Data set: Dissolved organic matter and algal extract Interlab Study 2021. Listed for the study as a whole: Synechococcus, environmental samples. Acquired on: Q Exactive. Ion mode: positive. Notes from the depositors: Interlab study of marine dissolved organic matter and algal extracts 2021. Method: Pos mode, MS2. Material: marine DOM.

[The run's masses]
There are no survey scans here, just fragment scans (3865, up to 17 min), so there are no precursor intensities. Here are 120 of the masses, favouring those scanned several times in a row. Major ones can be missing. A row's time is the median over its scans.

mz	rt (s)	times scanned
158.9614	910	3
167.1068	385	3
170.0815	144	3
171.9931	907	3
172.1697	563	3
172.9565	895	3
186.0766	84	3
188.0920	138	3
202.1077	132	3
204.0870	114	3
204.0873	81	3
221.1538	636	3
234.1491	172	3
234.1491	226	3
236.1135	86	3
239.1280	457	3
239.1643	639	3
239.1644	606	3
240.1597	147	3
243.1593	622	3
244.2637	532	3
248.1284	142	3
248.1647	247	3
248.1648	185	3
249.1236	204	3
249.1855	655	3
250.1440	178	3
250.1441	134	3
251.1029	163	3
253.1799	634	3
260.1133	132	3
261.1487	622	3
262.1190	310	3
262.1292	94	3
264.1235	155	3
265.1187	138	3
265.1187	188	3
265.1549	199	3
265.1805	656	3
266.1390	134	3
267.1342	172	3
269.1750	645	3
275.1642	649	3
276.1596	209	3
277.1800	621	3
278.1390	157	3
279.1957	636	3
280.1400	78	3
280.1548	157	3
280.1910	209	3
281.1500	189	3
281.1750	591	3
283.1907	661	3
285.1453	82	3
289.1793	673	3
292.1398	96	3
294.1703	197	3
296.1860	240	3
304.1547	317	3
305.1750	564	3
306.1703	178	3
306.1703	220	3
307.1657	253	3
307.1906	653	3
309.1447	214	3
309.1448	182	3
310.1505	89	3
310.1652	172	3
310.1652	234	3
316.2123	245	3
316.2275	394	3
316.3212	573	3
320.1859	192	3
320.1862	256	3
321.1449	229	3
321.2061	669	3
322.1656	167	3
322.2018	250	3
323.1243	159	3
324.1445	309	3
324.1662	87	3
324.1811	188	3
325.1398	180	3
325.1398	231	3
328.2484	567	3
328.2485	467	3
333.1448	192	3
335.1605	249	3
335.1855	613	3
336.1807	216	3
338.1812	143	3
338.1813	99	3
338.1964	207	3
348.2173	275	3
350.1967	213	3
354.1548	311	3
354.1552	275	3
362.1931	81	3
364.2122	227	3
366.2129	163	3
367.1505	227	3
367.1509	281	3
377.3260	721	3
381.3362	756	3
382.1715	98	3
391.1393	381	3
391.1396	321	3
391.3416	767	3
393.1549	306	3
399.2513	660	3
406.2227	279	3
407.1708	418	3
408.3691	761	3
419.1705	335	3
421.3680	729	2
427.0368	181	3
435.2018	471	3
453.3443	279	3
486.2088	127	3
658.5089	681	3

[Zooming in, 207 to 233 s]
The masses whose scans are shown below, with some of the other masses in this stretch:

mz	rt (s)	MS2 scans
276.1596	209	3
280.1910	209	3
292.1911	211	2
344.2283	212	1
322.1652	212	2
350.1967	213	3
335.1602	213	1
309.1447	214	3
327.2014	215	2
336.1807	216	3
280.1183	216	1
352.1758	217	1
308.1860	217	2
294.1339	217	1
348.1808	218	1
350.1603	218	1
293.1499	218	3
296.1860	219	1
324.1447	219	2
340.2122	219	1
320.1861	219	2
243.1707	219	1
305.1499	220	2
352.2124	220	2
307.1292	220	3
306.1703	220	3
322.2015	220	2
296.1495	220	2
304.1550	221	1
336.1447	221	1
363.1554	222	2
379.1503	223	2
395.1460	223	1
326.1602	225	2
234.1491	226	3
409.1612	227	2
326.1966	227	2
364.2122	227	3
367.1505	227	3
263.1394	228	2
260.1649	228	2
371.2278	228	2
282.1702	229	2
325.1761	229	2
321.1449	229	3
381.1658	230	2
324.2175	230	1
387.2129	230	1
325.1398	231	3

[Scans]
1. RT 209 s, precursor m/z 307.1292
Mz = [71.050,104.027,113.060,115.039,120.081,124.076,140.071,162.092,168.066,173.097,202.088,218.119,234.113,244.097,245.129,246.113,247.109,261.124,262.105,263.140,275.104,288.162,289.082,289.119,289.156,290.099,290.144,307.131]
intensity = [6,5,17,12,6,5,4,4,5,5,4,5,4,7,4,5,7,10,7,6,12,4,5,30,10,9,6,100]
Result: Composition C15H19N2O5+; not identified further. (p = 0.99).
Peaks:
71.050 = C4H7O+
104.027 = C7H4O+•
113.060 = C6H9O2+
115.039 = C5H7O3+
120.081 = C8H10N+
124.076 = C7H10NO+
140.071 = C7H10NO2+
162.092 = C10H12NO+
168.066 = C8H10NO3+
173.097 = C12H13O+
202.088 = C12H12NO2+
218.119 = C13H16NO2+ loss of C2H3NO3
234.113 = C13H16NO3+ loss of C2H3NO2
244.097 = C14H14NO3+ loss of CH5NO2
245.129 = C14H17N2O2+ loss of CH2O3
246.113 = C14H16NO3+ loss of CH3NO2
247.109 = C13H15N2O3+ loss of C2H4O2
261.124 = C14H17N2O3+ loss of CH2O2
263.140 = C14H19N2O3+ loss of CO2
275.104 = C14H15N2O4+ loss of CH4O
289.119 = C15H17N2O4+ loss of H2O
307.131 = C15H19N2O5+ (precursor)

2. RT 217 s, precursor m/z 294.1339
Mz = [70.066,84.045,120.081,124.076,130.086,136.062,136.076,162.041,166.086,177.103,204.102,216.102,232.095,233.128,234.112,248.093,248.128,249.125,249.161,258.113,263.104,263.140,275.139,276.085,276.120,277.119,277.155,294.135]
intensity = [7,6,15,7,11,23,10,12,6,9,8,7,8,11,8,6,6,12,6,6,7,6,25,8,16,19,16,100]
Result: Ion C15H20NO5+, likely [M+H]+ of C15H19NO5; structure open.

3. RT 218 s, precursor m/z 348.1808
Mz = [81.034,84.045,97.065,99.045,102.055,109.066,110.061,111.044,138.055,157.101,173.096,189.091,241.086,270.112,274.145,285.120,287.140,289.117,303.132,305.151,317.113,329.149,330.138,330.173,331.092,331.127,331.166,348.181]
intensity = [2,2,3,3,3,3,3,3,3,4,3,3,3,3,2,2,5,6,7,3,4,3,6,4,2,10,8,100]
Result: Best ion formula, uncertain: C19H26NO5+.

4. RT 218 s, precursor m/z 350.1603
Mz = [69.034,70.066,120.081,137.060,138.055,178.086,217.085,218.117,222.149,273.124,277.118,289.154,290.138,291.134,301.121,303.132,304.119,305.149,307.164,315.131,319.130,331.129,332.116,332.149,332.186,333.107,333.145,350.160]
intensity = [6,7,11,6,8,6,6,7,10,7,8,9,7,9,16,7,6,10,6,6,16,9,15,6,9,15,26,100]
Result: Best ion formula, uncertain: C18H24NO6+. This spectrum alone may not be enough to confirm it.

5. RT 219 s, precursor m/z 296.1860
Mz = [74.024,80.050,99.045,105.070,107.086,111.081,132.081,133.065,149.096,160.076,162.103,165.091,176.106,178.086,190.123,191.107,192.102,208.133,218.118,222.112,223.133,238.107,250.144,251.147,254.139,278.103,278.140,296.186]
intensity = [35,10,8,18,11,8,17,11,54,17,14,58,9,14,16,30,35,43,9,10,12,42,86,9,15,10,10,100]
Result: Composition C16H26NO4+; not identified further. (p = 1.00).
Peaks:
74.024 = C2H4NO2+
80.050 = C5H6N+
99.045 = C5H7O2+
105.070 = C8H9+
107.086 = C8H11+
111.081 = C7H11O+
132.081 = C9H10N+
133.065 = C9H9O+
149.096 = C10H13O+
160.076 = C10H10NO+
165.091 = C10H13O2+
178.086 = C10H12NO2+
190.123 = C12H16NO+
191.107 = C12H15O2+
192.102 = C11H14NO2+
208.133 = C12H18NO2+ loss of C4H8O2
218.118 = C13H16NO2+
223.133 = C13H19O3+ loss of C3H7NO
238.107 = C12H16NO4+ loss of C4H10
250.144 = C14H20NO3+ loss of C2H6O
254.139 = C13H20NO4+ loss of C3H6
296.186 = C16H26NO4+ (precursor)

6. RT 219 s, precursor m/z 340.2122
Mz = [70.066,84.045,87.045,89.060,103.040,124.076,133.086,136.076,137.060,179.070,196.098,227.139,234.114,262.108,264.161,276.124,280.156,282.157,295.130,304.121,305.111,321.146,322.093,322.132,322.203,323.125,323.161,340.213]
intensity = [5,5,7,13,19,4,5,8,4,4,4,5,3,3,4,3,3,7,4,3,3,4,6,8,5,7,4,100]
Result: Composition C18H30NO5+; not identified further. (p = 0.91).
Peaks:
70.066 = C4H8N+
84.045 = C4H6NO+
87.045 = C4H7O2+
103.040 = C4H7O3+
124.076 = C7H10NO+
136.076 = C8H10NO+
137.060 = C8H9O2+
179.070 = C10H11O3+
196.098 = C10H14NO3+
264.161 = C15H22NO3+ loss of C3H8O2
280.156 = C15H22NO4+ loss of C3H8O
322.203 = C18H28NO4+ loss of H2O
340.213 = C18H30NO5+ (precursor)

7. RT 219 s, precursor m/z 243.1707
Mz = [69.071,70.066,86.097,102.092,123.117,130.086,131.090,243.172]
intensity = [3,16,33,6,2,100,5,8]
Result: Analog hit: H-Ile-Pro-OH | CCC(C)C(N)C(=O)N1CCCC1C(=O)O | [M+H]+ | delta +14.0157 | +CH2. 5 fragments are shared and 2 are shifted. Ion C12H23N2O3+, neutral C12H22N2O3. Probably one more CH2 (methylated form or homolog); the site is not known.
Peaks:
69.071 = C5H9+
70.066 = C4H8N+
86.097 = C5H12N+
130.086 = C6H12NO2+
243.172 = C12H23N2O3+ (precursor)

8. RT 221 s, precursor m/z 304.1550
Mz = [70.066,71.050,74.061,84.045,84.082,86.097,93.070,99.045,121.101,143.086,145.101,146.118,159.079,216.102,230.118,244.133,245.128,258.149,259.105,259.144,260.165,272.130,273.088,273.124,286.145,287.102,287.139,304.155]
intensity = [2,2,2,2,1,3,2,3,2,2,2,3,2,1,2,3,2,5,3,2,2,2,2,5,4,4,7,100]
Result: Best ion formula, uncertain: C17H22NO4+. (p = 0.51).
Peaks:
70.066 = C4H8N+
71.050 = C4H7O+
74.061 = C3H8NO+
84.045 = C4H6NO+
84.082 = C5H10N+
86.097 = C5H12N+
93.070 = C7H9+
99.045 = C5H7O2+
143.086 = C11H11+
145.101 = C11H13+
146.118 = C7H16NO2+
216.102 = C13H14NO2+ loss of C4H8O2
230.118 = C14H16NO2+ loss of C3H6O2
244.133 = C15H18NO2+ loss of C2H4O2
258.149 = C16H20NO2+ loss of CH2O2
260.165 = C16H22NO2+ loss of CO2
272.130 = C16H18NO3+ loss of CH4O
286.145 = C17H20NO3+ loss of H2O
304.155 = C17H22NO4+ (precursor)

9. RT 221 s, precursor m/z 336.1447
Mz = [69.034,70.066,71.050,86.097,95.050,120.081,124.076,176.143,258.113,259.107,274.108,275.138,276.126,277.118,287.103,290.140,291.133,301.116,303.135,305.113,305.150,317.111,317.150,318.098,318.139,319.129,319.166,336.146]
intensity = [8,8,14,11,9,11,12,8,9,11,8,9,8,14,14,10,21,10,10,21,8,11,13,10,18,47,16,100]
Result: Likely metal adduct ion. (p = 0.66)

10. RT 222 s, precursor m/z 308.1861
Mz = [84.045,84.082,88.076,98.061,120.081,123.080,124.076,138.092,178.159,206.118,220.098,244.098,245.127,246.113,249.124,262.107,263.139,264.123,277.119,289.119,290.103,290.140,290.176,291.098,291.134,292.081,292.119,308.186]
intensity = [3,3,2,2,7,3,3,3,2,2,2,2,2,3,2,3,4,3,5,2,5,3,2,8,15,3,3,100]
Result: Best ion formula, uncertain: C17H26NO4+. A better scan would help confirm this.

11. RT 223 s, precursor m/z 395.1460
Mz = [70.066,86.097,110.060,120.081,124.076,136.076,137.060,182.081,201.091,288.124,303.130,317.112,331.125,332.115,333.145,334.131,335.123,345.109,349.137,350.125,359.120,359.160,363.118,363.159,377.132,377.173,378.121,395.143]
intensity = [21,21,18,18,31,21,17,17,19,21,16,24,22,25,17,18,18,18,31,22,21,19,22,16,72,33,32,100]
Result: Ion C19H19N6O4+, likely [M+H]+ of C19H18N6O4; structure open. (p = 0.74).
Peaks:
70.066 = C4H8N+
86.097 = C5H12N+
110.060 = C6H8NO+
120.081 = C8H10N+
124.076 = C7H10NO+
136.076 = C8H10NO+
137.060 = C8H9O2+
182.081 = C9H12NO3+
201.091 = C13H13O2+
317.112 = C14H15N5O4+•
332.115 = C18H14N5O2+ loss of CH5NO2
334.131 = C18H16N5O2+ loss of CH3NO2
345.109 = C18H13N6O2+
350.125 = C18H16N5O3+ loss of CH3NO
378.121 = C19H16N5O4+ loss of NH3
395.143 = C19H19N6O4+ (precursor)
Structure candidates for C19H18N6O4 [M+H]+, most likely first:
CC(O)CNc1nccc(-c2cn(CC#N)nc2-c2cc(O)cc(C(=O)O)c2)n1 (in silico): 0.11
other: 0.89

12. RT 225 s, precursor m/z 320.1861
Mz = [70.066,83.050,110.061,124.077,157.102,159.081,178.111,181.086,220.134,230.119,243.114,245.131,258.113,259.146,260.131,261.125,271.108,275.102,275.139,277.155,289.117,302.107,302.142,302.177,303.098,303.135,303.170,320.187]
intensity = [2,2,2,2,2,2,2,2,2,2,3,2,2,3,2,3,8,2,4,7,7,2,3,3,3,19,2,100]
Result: Precursor loses H2O to 302.177. By mass alone: 157.102 C12H13+, 124.077 C7H10NO+, 110.061 C6H8NO+, 83.050 C5H7O+, 70.066 C4H8N+. No formula scored well. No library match.

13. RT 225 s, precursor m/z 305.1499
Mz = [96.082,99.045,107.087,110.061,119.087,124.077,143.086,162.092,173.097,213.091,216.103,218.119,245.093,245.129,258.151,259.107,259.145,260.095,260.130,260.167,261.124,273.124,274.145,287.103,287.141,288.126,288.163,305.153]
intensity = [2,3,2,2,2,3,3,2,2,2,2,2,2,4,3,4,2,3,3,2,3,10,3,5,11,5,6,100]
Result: Composition C16H21N2O4+; not identified further. (p = 0.99).
Peaks:
96.082 = C6H10N+
99.045 = C5H7O2+
107.087 = C8H11+
110.061 = C6H8NO+
119.087 = C9H11+
124.077 = C7H10NO+
143.086 = C11H11+
162.092 = C10H12NO+
173.097 = C12H13O+
213.091 = C14H13O2+ loss of C2H8N2O2
216.103 = C13H14NO2+ loss of C3H7NO2
218.119 = C13H16NO2+ loss of C3H5NO2
245.093 = C13H13N2O3+ loss of C3H8O
245.129 = C14H17N2O2+ loss of C2H4O2
259.145 = C15H19N2O2+ loss of CH2O2
260.130 = C15H18NO3+ loss of CH3NO
261.124 = C14H17N2O3+ loss of C2H4O
273.124 = C15H17N2O3+ loss of CH4O
287.141 = C16H19N2O3+ loss of H2O
305.153 = C16H21N2O4+ (precursor)

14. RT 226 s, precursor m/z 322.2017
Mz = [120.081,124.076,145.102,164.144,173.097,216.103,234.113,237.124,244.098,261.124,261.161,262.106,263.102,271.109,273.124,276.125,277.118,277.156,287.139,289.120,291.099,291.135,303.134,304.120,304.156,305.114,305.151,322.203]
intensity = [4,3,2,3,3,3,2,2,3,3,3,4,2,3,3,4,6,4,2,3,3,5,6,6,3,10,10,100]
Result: Best ion formula, uncertain: C18H28NO4+. Another ion of the same compound would help confirm this.

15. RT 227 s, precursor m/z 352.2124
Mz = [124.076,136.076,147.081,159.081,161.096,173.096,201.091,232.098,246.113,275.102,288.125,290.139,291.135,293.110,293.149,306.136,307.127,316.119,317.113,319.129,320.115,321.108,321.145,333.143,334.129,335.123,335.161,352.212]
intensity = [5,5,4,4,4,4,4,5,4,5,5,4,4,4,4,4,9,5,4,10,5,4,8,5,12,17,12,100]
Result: Best ion formula, uncertain: C19H30NO5+. This spectrum alone may not be enough to confirm it.

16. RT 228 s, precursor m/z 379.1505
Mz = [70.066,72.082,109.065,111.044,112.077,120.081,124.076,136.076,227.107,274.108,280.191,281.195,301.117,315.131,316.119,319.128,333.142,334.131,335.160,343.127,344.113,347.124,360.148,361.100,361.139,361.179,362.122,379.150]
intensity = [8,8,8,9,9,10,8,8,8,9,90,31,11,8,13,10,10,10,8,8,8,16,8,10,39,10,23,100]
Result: Best ion formula, uncertain: C18H23N2O7+. A better scan would help confirm this.

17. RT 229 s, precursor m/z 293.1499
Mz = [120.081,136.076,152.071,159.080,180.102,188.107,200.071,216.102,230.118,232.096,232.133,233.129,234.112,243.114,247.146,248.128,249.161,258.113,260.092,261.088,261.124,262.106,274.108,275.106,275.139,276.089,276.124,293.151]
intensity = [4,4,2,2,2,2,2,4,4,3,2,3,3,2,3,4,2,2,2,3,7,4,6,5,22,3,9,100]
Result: Composition C15H21N2O4+; not identified further. (p = 0.95).
Peaks:
120.081 = C8H10N+
136.076 = C8H10NO+
152.071 = C8H10NO2+
159.080 = C11H11O+
180.102 = C10H14NO2+
188.107 = C12H14NO+
200.071 = C12H10NO2+
216.102 = C13H14NO2+ loss of C2H7NO2
230.118 = C14H16NO2+ loss of CH5NO2
232.133 = C14H18NO2+ loss of CH3NO2
233.129 = C13H17N2O2+ loss of C2H4O2
243.114 = C14H15N2O2+
247.146 = C14H19N2O2+ loss of CH2O2
248.128 = C14H18NO3+ loss of CH3NO
249.161 = C14H21N2O2+ loss of CO2
258.113 = C15H16NO3+ loss of H2O + NH3
261.124 = C14H17N2O3+ loss of CH4O
275.139 = C15H19N2O3+ loss of H2O
276.124 = C15H18NO4+ loss of NH3
293.151 = C15H21N2O4+ (precursor)

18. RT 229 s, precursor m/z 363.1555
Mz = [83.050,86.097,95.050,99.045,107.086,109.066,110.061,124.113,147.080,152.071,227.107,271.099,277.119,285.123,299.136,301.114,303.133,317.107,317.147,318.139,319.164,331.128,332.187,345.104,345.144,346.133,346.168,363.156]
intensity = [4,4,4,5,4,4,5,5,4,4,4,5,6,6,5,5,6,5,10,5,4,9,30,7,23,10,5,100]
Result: Best ion formula, uncertain: C18H23N2O6+. A better scan would help confirm this. (p = 0.82).
Peaks:
83.050 = C5H7O+
86.097 = C5H12N+
95.050 = C6H7O+
99.045 = C5H7O2+
107.086 = C8H11+
109.066 = C7H9O+
110.061 = C6H8NO+
124.113 = C8H14N+
147.080 = C10H11O+
152.071 = C8H10NO2+
227.107 = C15H15O2+
277.119 = C14H17N2O4+ loss of C4H6O2
285.123 = C16H17N2O3+ loss of C2H6O3
345.144 = C18H21N2O5+ loss of H2O
363.156 = C18H23N2O6+ (precursor)

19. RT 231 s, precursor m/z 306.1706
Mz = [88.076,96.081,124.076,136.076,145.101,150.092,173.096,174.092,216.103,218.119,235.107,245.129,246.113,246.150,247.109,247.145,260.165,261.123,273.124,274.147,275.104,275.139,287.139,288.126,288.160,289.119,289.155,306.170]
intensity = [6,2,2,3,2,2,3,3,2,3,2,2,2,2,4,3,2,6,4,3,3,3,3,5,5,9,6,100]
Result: Best ion formula, uncertain: C17H24NO4+. (p = 0.64).
Peaks:
88.076 = C4H10NO+
96.081 = C6H10N+
124.076 = C7H10NO+
136.076 = C8H10NO+
145.101 = C11H13+
150.092 = C9H12NO+
173.096 = C12H13O+
174.092 = C11H12NO+
216.103 = C13H14NO2+ loss of C4H10O2
218.119 = C13H16NO2+ loss of C4H8O2
246.113 = C14H16NO3+ loss of C3H8O
246.150 = C15H20NO2+ loss of C2H4O2
260.165 = C16H22NO2+ loss of CH2O2
288.160 = C17H22NO3+ loss of H2O
306.170 = C17H24NO4+ (precursor)

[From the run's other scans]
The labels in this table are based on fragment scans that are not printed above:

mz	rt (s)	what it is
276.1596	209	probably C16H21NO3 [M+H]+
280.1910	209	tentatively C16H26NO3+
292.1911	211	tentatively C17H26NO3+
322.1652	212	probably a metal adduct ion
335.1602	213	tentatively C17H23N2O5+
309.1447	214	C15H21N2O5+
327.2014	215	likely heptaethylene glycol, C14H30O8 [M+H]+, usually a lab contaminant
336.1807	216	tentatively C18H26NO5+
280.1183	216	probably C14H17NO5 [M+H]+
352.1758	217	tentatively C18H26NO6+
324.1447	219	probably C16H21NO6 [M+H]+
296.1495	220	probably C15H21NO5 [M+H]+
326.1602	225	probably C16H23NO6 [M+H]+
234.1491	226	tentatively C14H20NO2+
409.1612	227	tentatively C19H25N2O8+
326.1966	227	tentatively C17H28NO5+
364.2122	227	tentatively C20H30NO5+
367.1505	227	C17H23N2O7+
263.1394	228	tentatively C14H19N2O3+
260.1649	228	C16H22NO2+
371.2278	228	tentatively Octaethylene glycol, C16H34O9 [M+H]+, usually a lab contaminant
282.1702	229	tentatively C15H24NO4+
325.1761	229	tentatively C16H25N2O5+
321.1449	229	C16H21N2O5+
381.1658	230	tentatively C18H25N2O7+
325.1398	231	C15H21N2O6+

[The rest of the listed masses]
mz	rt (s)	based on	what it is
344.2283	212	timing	probably [M+NH4]+ of the molecule that gives 327.2014 (likely heptaethylene glycol), usually a lab contaminant
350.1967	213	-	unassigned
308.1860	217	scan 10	tentatively C17H26NO4+
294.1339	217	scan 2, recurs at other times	probably C15H19NO5 [M+H]+ (perhaps background, or a peak's tail)
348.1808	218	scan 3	tentatively C19H26NO5+
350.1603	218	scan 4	tentatively C18H24NO6+
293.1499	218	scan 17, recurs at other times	C15H21N2O4+ (perhaps background, or a peak's tail)
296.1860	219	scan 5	C16H26NO4+
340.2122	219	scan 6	C18H30NO5+
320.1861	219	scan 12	unassigned
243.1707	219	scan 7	probably C12H22N2O3 [M+H]+
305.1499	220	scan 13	C16H21N2O4+
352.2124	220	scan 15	tentatively C19H30NO5+
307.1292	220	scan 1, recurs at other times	C15H19N2O5+ (perhaps background, or a peak's tail)
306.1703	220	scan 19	tentatively C17H24NO4+
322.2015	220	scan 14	tentatively C18H28NO4+
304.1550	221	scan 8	tentatively C17H22NO4+
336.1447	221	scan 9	probably a metal adduct ion
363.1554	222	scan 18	tentatively C18H23N2O6+
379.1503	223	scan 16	tentatively C18H23N2O7+
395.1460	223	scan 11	probably C19H18N6O4 [M+H]+
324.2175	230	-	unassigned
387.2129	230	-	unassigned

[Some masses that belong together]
- At 215 s, 2 masses probably come from one molecule, likely heptaethylene glycol (C14H30O8), usually a lab contaminant: 327.2014 [M+H]+ and 344.2283 [M+NH4]+.